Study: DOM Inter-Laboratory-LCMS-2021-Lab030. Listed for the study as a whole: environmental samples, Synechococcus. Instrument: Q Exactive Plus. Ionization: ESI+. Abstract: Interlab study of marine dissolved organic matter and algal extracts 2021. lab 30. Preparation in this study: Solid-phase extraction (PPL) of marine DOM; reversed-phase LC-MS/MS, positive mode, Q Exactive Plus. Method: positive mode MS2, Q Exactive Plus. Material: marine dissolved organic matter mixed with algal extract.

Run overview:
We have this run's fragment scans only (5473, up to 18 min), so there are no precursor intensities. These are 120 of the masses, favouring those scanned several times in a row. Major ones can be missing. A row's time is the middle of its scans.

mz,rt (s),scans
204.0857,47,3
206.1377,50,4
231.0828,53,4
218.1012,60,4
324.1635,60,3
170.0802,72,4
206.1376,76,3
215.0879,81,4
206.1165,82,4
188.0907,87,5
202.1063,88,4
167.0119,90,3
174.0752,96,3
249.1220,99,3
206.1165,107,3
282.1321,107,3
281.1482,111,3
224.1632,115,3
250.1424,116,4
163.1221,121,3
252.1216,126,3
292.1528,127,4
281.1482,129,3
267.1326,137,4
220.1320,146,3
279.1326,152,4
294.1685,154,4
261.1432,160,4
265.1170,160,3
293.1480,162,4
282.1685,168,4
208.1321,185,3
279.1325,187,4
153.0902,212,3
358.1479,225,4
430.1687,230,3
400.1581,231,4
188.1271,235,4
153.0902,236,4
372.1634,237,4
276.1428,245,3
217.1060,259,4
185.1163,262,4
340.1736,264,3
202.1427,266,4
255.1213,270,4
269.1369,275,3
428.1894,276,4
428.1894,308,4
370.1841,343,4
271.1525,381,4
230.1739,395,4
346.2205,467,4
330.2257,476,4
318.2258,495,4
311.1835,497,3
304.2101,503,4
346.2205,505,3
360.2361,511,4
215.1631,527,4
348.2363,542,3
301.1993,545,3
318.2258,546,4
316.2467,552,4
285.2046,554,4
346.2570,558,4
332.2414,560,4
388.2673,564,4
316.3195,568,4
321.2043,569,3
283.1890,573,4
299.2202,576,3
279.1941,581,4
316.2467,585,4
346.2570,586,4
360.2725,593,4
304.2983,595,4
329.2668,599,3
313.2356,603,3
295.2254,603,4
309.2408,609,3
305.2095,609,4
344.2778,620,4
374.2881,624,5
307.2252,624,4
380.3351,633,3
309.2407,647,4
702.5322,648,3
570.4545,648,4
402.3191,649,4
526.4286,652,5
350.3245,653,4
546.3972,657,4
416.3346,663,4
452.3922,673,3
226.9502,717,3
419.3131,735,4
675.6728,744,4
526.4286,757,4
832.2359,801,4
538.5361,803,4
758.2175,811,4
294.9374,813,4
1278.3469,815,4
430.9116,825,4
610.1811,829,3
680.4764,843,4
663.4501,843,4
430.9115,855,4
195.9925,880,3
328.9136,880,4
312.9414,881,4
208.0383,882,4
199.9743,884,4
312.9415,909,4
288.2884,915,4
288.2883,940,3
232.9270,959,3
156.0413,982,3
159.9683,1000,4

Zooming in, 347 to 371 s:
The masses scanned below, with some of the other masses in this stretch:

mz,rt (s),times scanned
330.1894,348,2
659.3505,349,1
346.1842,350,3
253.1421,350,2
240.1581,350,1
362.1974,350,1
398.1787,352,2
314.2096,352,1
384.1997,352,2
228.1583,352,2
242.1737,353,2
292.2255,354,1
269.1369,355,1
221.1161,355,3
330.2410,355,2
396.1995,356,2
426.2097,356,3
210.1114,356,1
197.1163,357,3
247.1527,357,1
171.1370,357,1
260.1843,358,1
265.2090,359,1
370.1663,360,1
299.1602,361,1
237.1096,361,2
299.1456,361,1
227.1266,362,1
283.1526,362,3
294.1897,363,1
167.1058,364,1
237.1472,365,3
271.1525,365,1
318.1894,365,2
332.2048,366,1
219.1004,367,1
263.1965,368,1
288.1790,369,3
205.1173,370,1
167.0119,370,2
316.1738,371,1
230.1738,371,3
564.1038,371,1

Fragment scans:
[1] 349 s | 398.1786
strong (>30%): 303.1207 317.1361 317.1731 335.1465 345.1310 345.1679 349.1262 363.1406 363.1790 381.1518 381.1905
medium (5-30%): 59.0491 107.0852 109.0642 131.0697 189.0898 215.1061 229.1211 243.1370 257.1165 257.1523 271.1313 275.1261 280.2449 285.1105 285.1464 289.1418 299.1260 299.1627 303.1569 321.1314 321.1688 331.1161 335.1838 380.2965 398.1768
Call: Likely formula C19H24O8 ([M+NH4]+, ion C19H28NO8+). Confidence 0.94.
Peak assignments:
m/z 59.0491 C3H7O+
m/z 107.0852 C8H11+
m/z 109.0642 C7H9O+
m/z 131.0697 C6H11O3+
m/z 189.0898 C12H13O2+
m/z 215.1061 C14H15O2+ loss of C5H13NO6
m/z 229.1211 C15H17O2+ loss of C4H11NO6
m/z 243.1370 C16H19O2+ loss of C3H9NO6
m/z 257.1165 C16H17O3+
m/z 257.1523 C17H21O2+ loss of C2H7NO6
m/z 271.1313 C17H19O3+
m/z 275.1261 C16H19O4+ loss of C3H9NO4
m/z 285.1105 C17H17O4+
m/z 285.1464 C18H21O3+
m/z 289.1418 C17H21O4+ loss of C2H7NO4
m/z 299.1260 C18H19O4+
m/z 303.1207 C17H19O5+
m/z 303.1569 C18H23O4+ loss of CH5NO4
m/z 317.1361 C18H21O5+
m/z 321.1314 C17H21O6+ loss of C2H7NO2
m/z 321.1688 C18H25O5+ loss of CH3NO3
m/z 331.1161 C18H19O6+
m/z 335.1465 C18H23O6+ loss of CH5NO2
m/z 345.1310 C19H21O6+ loss of 2 H2O + NH3
m/z 349.1262 C18H21O7+
m/z 381.1518 C19H25O8+ loss of NH3
m/z 398.1768 C19H28NO8+ (precursor)

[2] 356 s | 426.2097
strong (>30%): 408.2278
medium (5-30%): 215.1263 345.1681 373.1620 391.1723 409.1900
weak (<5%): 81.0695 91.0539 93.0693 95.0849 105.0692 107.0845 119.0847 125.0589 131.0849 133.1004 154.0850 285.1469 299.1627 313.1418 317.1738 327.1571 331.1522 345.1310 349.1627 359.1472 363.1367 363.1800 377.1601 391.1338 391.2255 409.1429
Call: Likely formula C21H28O8 ([M+NH4]+, ion C21H32NO8+). Much of the strong signal is not assigned to this ion.

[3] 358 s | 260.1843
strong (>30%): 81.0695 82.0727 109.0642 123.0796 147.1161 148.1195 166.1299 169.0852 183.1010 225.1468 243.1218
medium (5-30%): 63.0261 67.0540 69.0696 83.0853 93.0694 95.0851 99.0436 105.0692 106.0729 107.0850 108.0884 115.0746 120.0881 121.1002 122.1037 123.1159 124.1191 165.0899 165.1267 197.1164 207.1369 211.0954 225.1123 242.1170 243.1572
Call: Likely formula C13H22O4 ([M+NH4]+, ion C13H26NO4+). Confidence 0.86.
Peak assignments:
m/z 67.0540 C5H7+ loss of C8H19NO4
m/z 69.0696 C5H9+ loss of C8H17NO4
m/z 81.0695 C6H9+ loss of C7H17NO4
m/z 83.0853 C6H11+ loss of C7H15NO4
m/z 93.0694 C7H9+
m/z 95.0851 C7H11+ loss of C6H15NO4
m/z 99.0436 C5H7O2+ loss of C8H19NO2
m/z 105.0692 C8H9+
m/z 107.0850 C8H11+
m/z 109.0642 C7H9O+
m/z 115.0746 C6H11O2+ loss of C7H15NO2
m/z 121.1002 C9H13+
m/z 123.0796 C8H11O+
m/z 123.1159 C9H15+ loss of C4H11NO4
m/z 147.1161 C11H15+
m/z 165.0899 C10H13O2+
m/z 165.1267 C11H17O+
m/z 183.1010 C10H15O3+
m/z 197.1164 C11H17O3+
m/z 207.1369 C13H19O2+ loss of 2 H2O + NH3
m/z 225.1468 C13H21O3+ loss of H2O + NH3
m/z 243.1572 C13H23O4+ loss of NH3

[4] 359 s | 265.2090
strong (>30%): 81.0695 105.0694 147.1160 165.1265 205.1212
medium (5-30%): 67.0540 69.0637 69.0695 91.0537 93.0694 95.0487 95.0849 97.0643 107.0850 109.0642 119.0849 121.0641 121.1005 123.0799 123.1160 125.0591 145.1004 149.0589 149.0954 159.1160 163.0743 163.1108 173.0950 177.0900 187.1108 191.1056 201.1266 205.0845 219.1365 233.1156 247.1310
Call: Formula: undetermined. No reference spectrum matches.

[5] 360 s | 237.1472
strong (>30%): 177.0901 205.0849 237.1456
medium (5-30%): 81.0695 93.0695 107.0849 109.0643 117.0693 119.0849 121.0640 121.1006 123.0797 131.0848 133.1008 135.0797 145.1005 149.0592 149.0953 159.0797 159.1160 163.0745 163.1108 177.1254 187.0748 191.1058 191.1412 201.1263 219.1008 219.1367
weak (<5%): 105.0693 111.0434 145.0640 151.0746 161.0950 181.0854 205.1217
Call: Likely formula C14H20O3 ([M+H]+, ion C14H21O3+). Confidence 0.83.
Peak assignments:
m/z 81.0695 C6H9+ loss of C8H12O3
m/z 93.0695 C7H9+ loss of C7H12O3
m/z 105.0693 C8H9+ loss of C6H12O3
m/z 107.0849 C8H11+ loss of C6H10O3
m/z 109.0643 C7H9O+ loss of C7H12O2
m/z 111.0434 C6H7O2+ loss of C8H14O
m/z 117.0693 C9H9+ loss of C5H12O3
m/z 119.0849 C9H11+ loss of C5H10O3
m/z 121.0640 C8H9O+ loss of C6H12O2
m/z 121.1006 C9H13+ loss of C5H8O3
m/z 123.0797 C8H11O+ loss of C6H10O2
m/z 131.0848 C10H11+ loss of C4H10O3
m/z 133.1008 C10H13+ loss of C4H8O3
m/z 135.0797 C9H11O+ loss of C5H10O2
m/z 145.1005 C11H13+ loss of C3H8O3
m/z 149.0592 C9H9O2+ loss of C5H12O
m/z 149.0953 C10H13O+ loss of C4H8O2
m/z 151.0746 C9H11O2+ loss of C5H10O
m/z 159.0797 C11H11O+
m/z 159.1160 C12H15+ loss of C2H6O3
m/z 161.0950 C11H13O+ loss of C3H8O2
m/z 163.0745 C10H11O2+ loss of C4H10O
m/z 163.1108 C11H15O+ loss of C3H6O2
m/z 177.0901 C11H13O2+ loss of C3H8O
m/z 181.0854 C10H13O3+ loss of C4H8
m/z 191.1058 C12H15O2+ loss of C2H6O
m/z 191.1412 C13H19O+ loss of CH2O2
m/z 201.1263 C14H17O+ loss of 2 H2O
m/z 205.1217 C13H17O2+ loss of CH4O
m/z 219.1367 C14H19O2+ loss of H2O
m/z 237.1456 C14H21O3+ (precursor)

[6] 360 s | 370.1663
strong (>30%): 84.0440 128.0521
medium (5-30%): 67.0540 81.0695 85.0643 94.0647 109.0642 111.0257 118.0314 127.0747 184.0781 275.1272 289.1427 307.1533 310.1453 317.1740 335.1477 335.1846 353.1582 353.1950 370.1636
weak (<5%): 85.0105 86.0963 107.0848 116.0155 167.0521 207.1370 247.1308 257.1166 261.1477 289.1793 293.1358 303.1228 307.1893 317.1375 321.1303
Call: Likely formula C18H27NO5S ([M+H]+, ion C18H28NO5S+). Confidence 0.80.
Peak assignments:
m/z 67.0540 C5H7+
m/z 81.0695 C6H9+
m/z 84.0440 C4H6NO+
m/z 85.0643 C5H9O+
m/z 94.0647 C6H8N+
m/z 107.0848 C8H11+
m/z 109.0642 C7H9O+
m/z 111.0257 C6H7S+
m/z 118.0314 C4H8NOS+
m/z 127.0747 C7H11O2+
m/z 128.0521 C6H10NS+
m/z 184.0781 C9H14NOS+ loss of C9H14O4
m/z 275.1272 C16H19O4+
m/z 289.1427 C17H21O4+
m/z 293.1358 C16H21O5+ loss of C2H7NS
m/z 307.1533 C17H23O5+ loss of CH5NS
m/z 310.1453 C16H24NO3S+ loss of C2H4O2
m/z 370.1636 C18H28NO5S+ (precursor)

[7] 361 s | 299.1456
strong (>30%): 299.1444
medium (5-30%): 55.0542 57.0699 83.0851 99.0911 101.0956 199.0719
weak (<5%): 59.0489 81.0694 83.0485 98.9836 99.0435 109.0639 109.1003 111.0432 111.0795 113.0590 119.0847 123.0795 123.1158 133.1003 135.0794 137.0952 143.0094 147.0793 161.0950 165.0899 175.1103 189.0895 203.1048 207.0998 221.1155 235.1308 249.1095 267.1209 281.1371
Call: Likely formula C13H24O6 ([M+Na]+, ion C13H24NaO6+). Another ion of the same compound would help confirm this. Confidence 0.76.
Peak assignments:
m/z 55.0542 C4H7+
m/z 57.0699 C4H9+
m/z 59.0489 C3H7O+
m/z 81.0694 C6H9+
m/z 83.0485 C5H7O+
m/z 83.0851 C6H11+
m/z 99.0435 C5H7O2+
m/z 101.0956 C6H13O+ loss of C7H11NaO5
m/z 109.0639 C7H9O+
m/z 109.1003 C8H13+ loss of C5H11NaO6
m/z 111.0432 C6H7O2+
m/z 111.0795 C7H11O+ loss of C6H13NaO5
m/z 113.0590 C6H9O2+ loss of C7H15NaO4
m/z 119.0847 C9H11+
m/z 123.0795 C8H11O+
m/z 123.1158 C9H15+ loss of C4H9NaO6
m/z 133.1003 C10H13+
m/z 135.0794 C9H11O+
m/z 137.0952 C9H13O+
m/z 147.0793 C10H11O+
m/z 161.0950 C11H13O+
m/z 165.0899 C10H13O2+
m/z 175.1103 C12H15O+
m/z 189.0895 C12H13O2+
m/z 203.1048 C13H15O2+
m/z 207.0998 C12H15O3+
m/z 221.1155 C13H17O3+
m/z 299.1444 C13H24NaO6+ (precursor)

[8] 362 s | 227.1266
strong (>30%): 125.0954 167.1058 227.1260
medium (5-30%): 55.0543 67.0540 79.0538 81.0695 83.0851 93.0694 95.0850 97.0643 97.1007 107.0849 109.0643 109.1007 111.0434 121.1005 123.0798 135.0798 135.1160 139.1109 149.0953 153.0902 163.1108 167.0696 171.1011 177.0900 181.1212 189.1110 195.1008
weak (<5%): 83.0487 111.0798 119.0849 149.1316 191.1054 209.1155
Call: Ion formula C12H19O4+; adduct and structure open. Confidence 0.98.
Peak assignments:
m/z 55.0543 C4H7+ loss of C8H12O4
m/z 67.0540 C5H7+ loss of C7H12O4
m/z 79.0538 C6H7+ loss of C6H12O4
m/z 81.0695 C6H9+ loss of C6H10O4
m/z 83.0487 C5H7O+ loss of C7H12O3
m/z 83.0851 C6H11+ loss of C6H8O4
m/z 93.0694 C7H9+ loss of C5H10O4
m/z 95.0850 C7H11+ loss of C5H8O4
m/z 97.0643 C6H9O+ loss of C6H10O3
m/z 97.1007 C7H13+ loss of C5H6O4
m/z 107.0849 C8H11+ loss of C4H8O4
m/z 109.0643 C7H9O+ loss of C5H10O3
m/z 109.1007 C8H13+ loss of C4H6O4
m/z 111.0434 C6H7O2+ loss of C6H12O2
m/z 111.0798 C7H11O+ loss of C5H8O3
m/z 119.0849 C9H11+ loss of C3H8O4
m/z 121.1005 C9H13+ loss of C3H6O4
m/z 123.0798 C8H11O+ loss of C4H8O3
m/z 125.0954 C8H13O+ loss of C4H6O3
m/z 135.0798 C9H11O+ loss of C3H8O3
m/z 135.1160 C10H15+ loss of C2H4O4
m/z 139.1109 C9H15O+ loss of C3H4O3
m/z 149.0953 C10H13O+ loss of C2H6O3
m/z 149.1316 C11H17+ loss of CH2O4
m/z 153.0902 C9H13O2+ loss of C3H6O2
m/z 163.1108 C11H15O+ loss of CH2O2 + H2O
m/z 167.0696 C9H11O3+ loss of C3H8O
m/z 167.1058 C10H15O2+ loss of C2H4O2
m/z 171.1011 C9H15O3+ loss of C3H4O
m/z 177.0900 C11H13O2+
m/z 181.1212 C11H17O2+ loss of CH2O2
m/z 189.1110 C9H17O4+ loss of C3H2
m/z 191.1054 C12H15O2+ loss of 2 H2O
m/z 195.1008 C11H15O3+ loss of CH4O
m/z 209.1155 C12H17O3+ loss of H2O
m/z 227.1260 C12H19O4+ (precursor)

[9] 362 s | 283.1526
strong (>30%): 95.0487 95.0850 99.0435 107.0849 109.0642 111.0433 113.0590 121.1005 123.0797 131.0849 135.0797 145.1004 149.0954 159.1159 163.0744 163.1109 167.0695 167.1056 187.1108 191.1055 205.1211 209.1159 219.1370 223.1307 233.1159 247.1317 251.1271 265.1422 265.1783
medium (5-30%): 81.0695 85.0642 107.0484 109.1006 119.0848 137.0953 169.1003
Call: Likely formula C15H22O5 ([M+H]+, ion C15H23O5+). Confidence 0.72.
Peak assignments:
m/z 81.0695 C6H9+
m/z 85.0642 C5H9O+ loss of C10H14O4
m/z 95.0487 C6H7O+ loss of C9H16O4
m/z 95.0850 C7H11+ loss of C8H12O5
m/z 99.0435 C5H7O2+ loss of C10H16O3
m/z 107.0484 C7H7O+ loss of C8H16O4
m/z 107.0849 C8H11+ loss of C7H12O5
m/z 109.0642 C7H9O+ loss of C8H14O4
m/z 109.1006 C8H13+ loss of C7H10O5
m/z 111.0433 C6H7O2+ loss of C9H16O3
m/z 113.0590 C6H9O2+ loss of C9H14O3
m/z 119.0848 C9H11+ loss of C6H12O5
m/z 121.1005 C9H13+ loss of C6H10O5
m/z 123.0797 C8H11O+ loss of C7H12O4
m/z 131.0849 C10H11+ loss of C5H12O5
m/z 135.0797 C9H11O+ loss of C6H12O4
m/z 137.0953 C9H13O+ loss of C6H10O4
m/z 145.1004 C11H13+ loss of C4H10O5
m/z 149.0954 C10H13O+ loss of C5H10O4
m/z 159.1159 C12H15+ loss of C3H8O5
m/z 163.0744 C10H11O2+ loss of C5H12O3
m/z 163.1109 C11H15O+ loss of C4H8O4
m/z 167.0695 C9H11O3+ loss of C6H12O2
m/z 167.1056 C10H15O2+ loss of C5H8O3
m/z 169.1003 C13H13+
m/z 187.1108 C13H15O+
m/z 191.1055 C12H15O2+ loss of C3H8O3
m/z 205.1211 C13H17O2+ loss of C2H6O3
m/z 209.1159 C12H17O3+ loss of C3H6O2
m/z 219.1370 C14H19O2+ loss of CH2O2 + H2O
m/z 223.1307 C13H19O3+ loss of C2H4O2
m/z 233.1159 C14H17O3+
m/z 247.1317 C15H19O3+ loss of 2 H2O
m/z 251.1271 C14H19O4+ loss of CH4O
m/z 265.1422 C15H21O4+ loss of H2O
Chance of each structure for C15H22O5 [M+H]+:
artemisinin, CC1CCC2C(C)C(=O)OC3OC4(C)CCC1C32OO4, p=14%
CC1CCC2C(C)(C=O)OC3OC4(C)CCC1C32OO4, p=9%
CC1CCC2C3(COC4OC5(C)CCC1C42OO5)CO3, p=6%
COC1=CC(=O)OC(CCC2CCC3OCOC3C2)C1, p=3%
other, p=68%

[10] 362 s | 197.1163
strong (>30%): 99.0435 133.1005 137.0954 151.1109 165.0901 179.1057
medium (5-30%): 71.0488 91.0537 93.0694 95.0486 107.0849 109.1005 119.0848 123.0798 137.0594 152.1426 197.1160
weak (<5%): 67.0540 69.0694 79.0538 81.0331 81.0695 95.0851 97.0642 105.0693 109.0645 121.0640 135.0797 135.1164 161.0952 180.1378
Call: Ion formula C11H17O3+; adduct and structure open. Confidence 1.00.
Peak assignments:
m/z 71.0488 C4H7O+ loss of C7H10O2
m/z 81.0331 C5H5O+ loss of C6H12O2
m/z 81.0695 C6H9+ loss of C5H8O3
m/z 91.0537 C7H7+ loss of C4H10O3
m/z 93.0694 C7H9+ loss of C4H8O3
m/z 95.0486 C6H7O+ loss of C5H10O2
m/z 99.0435 C5H7O2+ loss of C6H10O
m/z 105.0693 C8H9+ loss of C3H8O3
m/z 107.0849 C8H11+ loss of C3H6O3
m/z 109.1005 C8H13+ loss of C3H4O3
m/z 119.0848 C9H11+ loss of C2H6O3
m/z 123.0798 C8H11O+ loss of C3H6O2
m/z 133.1005 C10H13+ loss of CH2O2 + H2O
m/z 137.0594 C8H9O2+ loss of C3H8O
m/z 137.0954 C9H13O+ loss of C2H4O2
m/z 151.1109 C10H15O+ loss of CH2O2
m/z 161.0952 C11H13O+ loss of 2 H2O
m/z 165.0901 C10H13O2+ loss of CH4O
m/z 179.1057 C11H15O2+ loss of H2O
m/z 197.1160 C11H17O3+ (precursor)

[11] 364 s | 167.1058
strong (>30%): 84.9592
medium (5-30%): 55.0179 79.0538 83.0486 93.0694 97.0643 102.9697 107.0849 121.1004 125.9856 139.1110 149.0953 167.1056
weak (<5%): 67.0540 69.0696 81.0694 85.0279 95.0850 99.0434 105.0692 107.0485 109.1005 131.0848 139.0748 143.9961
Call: Ion formula C10H15O2+; adduct and structure open. Much of the strong signal is not assigned to this ion.

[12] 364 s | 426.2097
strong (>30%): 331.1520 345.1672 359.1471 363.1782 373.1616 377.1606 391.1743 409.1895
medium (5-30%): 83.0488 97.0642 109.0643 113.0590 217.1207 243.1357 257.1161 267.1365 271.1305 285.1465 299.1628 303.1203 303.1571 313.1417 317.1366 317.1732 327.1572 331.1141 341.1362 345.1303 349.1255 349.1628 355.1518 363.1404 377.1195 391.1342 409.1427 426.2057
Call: Likely formula C21H28O8 ([M+NH4]+, ion C21H32NO8+). Confidence 0.95.
Peak assignments:
m/z 83.0488 C5H7O+
m/z 97.0642 C6H9O+
m/z 109.0643 C7H9O+
m/z 113.0590 C6H9O2+
m/z 217.1207 C14H17O2+
m/z 243.1357 C16H19O2+ loss of C5H13NO6
m/z 267.1365 C18H19O2+
m/z 285.1465 C18H21O3+
m/z 299.1628 C19H23O3+
m/z 303.1571 C18H23O4+ loss of C3H9NO4
m/z 313.1417 C19H21O4+
m/z 317.1366 C18H21O5+
m/z 317.1732 C19H25O4+ loss of C2H7NO4
m/z 327.1572 C20H23O4+
m/z 331.1520 C19H23O5+
m/z 341.1362 C20H21O5+
m/z 345.1672 C20H25O5+
m/z 349.1255 C18H21O7+
m/z 349.1628 C19H25O6+ loss of C2H7NO2
m/z 355.1518 C21H23O5+
m/z 359.1471 C20H23O6+
m/z 363.1782 C20H27O6+ loss of CH5NO2
m/z 373.1616 C21H25O6+ loss of 2 H2O + NH3
m/z 426.2057 C21H32NO8+ (precursor)

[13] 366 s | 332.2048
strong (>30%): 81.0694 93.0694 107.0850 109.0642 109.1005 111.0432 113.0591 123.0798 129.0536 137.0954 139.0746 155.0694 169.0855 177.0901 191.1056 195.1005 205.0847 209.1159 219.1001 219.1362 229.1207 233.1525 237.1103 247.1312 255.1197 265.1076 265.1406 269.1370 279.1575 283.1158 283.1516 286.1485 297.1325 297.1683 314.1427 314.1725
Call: Tentative composition C16H30NO6+. Confidence 0.56.
Peak assignments:
m/z 81.0694 C6H9+
m/z 93.0694 C7H9+
m/z 107.0850 C8H11+
m/z 109.0642 C7H9O+
m/z 109.1005 C8H13+
m/z 111.0432 C6H7O2+
m/z 113.0591 C6H9O2+
m/z 123.0798 C8H11O+
m/z 129.0536 C6H9O3+
m/z 137.0954 C9H13O+ loss of C7H17NO5
m/z 139.0746 C8H11O2+ loss of C8H19NO4
m/z 155.0694 C8H11O3+ loss of C8H19NO3
m/z 169.0855 C9H13O3+ loss of C7H17NO3
m/z 177.0901 C11H13O2+
m/z 219.1001 C13H15O3+
m/z 219.1362 C14H19O2+
m/z 229.1207 C15H17O2+
m/z 233.1525 C15H21O2+
m/z 237.1103 C13H17O4+
m/z 247.1312 C15H19O3+
m/z 269.1370 C14H21O5+
m/z 279.1575 C16H23O4+ loss of 2 H2O + NH3
m/z 283.1516 C15H23O5+
m/z 297.1683 C16H25O5+ loss of H2O + NH3

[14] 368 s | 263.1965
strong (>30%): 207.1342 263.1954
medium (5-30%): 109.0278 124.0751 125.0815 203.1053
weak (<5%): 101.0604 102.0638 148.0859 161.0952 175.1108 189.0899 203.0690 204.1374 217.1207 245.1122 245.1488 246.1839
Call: Tentative composition C13H23N6+. The call may need more than this one scan. Confidence 0.58.
Peak assignments:
m/z 125.0815 C5H9N4+ loss of C8H14N2
m/z 207.1342 C9H15N6+ loss of C4H8
m/z 263.1954 C13H23N6+ (precursor)

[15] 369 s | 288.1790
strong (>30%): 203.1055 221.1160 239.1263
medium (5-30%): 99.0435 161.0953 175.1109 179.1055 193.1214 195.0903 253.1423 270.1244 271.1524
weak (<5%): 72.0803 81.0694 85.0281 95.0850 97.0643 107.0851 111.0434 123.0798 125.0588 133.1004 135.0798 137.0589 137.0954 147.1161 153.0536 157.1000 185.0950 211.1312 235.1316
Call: Ion formula C14H26NO5+; adduct and structure open. Confidence 1.00.
Peak assignments:
m/z 99.0435 C5H7O2+ loss of C9H19NO3
m/z 161.0953 C11H13O+
m/z 175.1109 C12H15O+
m/z 179.1055 C11H15O2+
m/z 185.0950 C13H13O+
m/z 193.1214 C12H17O2+
m/z 203.1055 C13H15O2+
m/z 221.1160 C13H17O3+
m/z 239.1263 C13H19O4+
m/z 253.1423 C14H21O4+ loss of H2O + NH3
m/z 271.1524 C14H23O5+ loss of NH3

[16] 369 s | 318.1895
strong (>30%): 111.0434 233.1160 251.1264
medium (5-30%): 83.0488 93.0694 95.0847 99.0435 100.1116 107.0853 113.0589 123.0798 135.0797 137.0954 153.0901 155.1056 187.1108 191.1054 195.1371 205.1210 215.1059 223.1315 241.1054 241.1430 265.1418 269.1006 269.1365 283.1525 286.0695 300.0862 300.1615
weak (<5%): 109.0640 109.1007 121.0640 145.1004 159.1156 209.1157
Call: Likely formula C15H24O6 ([M+NH4]+, ion C15H28NO6+). Confidence 0.99.
Peak assignments:
m/z 83.0488 C5H7O+
m/z 93.0694 C7H9+
m/z 95.0847 C7H11+
m/z 99.0435 C5H7O2+
m/z 107.0853 C8H11+
m/z 109.0640 C7H9O+
m/z 109.1007 C8H13+
m/z 111.0434 C6H7O2+
m/z 113.0589 C6H9O2+
m/z 121.0640 C8H9O+
m/z 123.0798 C8H11O+ loss of C7H17NO5
m/z 135.0797 C9H11O+
m/z 137.0954 C9H13O+ loss of C6H15NO5
m/z 145.1004 C11H13+
m/z 153.0901 C9H13O2+ loss of C6H15NO4
m/z 155.1056 C9H15O2+ loss of C6H13NO4
m/z 159.1156 C12H15+
m/z 187.1108 C13H15O+
m/z 191.1054 C12H15O2+
m/z 195.1371 C12H19O2+ loss of C3H9NO4
m/z 205.1210 C13H17O2+
m/z 209.1157 C12H17O3+
m/z 215.1059 C14H15O2+
m/z 223.1315 C13H19O3+
m/z 233.1160 C14H17O3+
m/z 241.1054 C12H17O5+
m/z 241.1430 C13H21O4+ loss of C2H7NO2
m/z 251.1264 C14H19O4+
m/z 265.1418 C15H21O4+ loss of 2 H2O + NH3
m/z 269.1365 C14H21O5+
m/z 283.1525 C15H23O5+ loss of H2O + NH3

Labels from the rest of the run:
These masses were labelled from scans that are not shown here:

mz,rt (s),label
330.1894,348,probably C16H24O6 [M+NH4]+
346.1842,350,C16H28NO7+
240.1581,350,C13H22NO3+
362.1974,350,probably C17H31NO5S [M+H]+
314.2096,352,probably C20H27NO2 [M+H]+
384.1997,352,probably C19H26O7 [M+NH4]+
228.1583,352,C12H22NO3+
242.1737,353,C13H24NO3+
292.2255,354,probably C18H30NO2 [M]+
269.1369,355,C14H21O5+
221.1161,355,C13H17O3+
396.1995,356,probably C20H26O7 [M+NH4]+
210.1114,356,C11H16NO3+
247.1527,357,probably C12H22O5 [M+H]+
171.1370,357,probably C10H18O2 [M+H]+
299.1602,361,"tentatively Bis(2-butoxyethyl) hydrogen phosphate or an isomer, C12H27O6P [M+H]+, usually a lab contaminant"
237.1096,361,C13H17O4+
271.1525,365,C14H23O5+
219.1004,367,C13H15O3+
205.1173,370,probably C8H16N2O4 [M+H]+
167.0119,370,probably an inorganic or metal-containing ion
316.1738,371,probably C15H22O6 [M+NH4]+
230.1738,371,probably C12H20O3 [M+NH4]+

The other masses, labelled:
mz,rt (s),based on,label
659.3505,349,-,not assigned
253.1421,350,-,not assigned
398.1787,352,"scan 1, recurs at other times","probably C19H24O8 [M+NH4]+ (perhaps background, or a peak's tail)"
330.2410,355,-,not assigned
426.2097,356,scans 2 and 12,probably C21H28O8 [M+NH4]+ (the spectrum may be mixed)
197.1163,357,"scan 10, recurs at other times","C11H17O3+ (perhaps background, or a peak's tail)"
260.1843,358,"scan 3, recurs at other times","probably C13H22O4 [M+NH4]+ (perhaps background, or a peak's tail)"
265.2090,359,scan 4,not assigned
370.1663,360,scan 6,probably C18H27NO5S [M+H]+
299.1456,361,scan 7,probably C13H24O6 [M+Na]+
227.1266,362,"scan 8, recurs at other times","C12H19O4+ (perhaps background, or a peak's tail)"
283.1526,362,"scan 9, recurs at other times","probably C15H22O5 [M+H]+ (perhaps background, or a peak's tail)"
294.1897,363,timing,probably [M+NH4]+ of the molecule that gives 299.1456 (C13H24O6)
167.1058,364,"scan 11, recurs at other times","probably C10H15O2+ (the spectrum may be mixed) (perhaps background, or a peak's tail)"
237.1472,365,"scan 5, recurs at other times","probably C14H20O3 [M+H]+ (perhaps background, or a peak's tail)"
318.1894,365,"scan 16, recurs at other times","probably C15H24O6 [M+NH4]+ (perhaps background, or a peak's tail)"
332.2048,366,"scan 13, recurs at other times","tentatively C16H30NO6+ (perhaps background, or a peak's tail)"
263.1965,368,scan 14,tentatively C13H23N6+
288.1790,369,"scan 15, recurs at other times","C14H26NO5+ (perhaps background, or a peak's tail)"
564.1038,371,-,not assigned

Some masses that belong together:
- At 361 s, 2 masses probably come from one molecule, C13H24O6: 299.1456 [M+Na]+ and 294.1897 [M+NH4]+.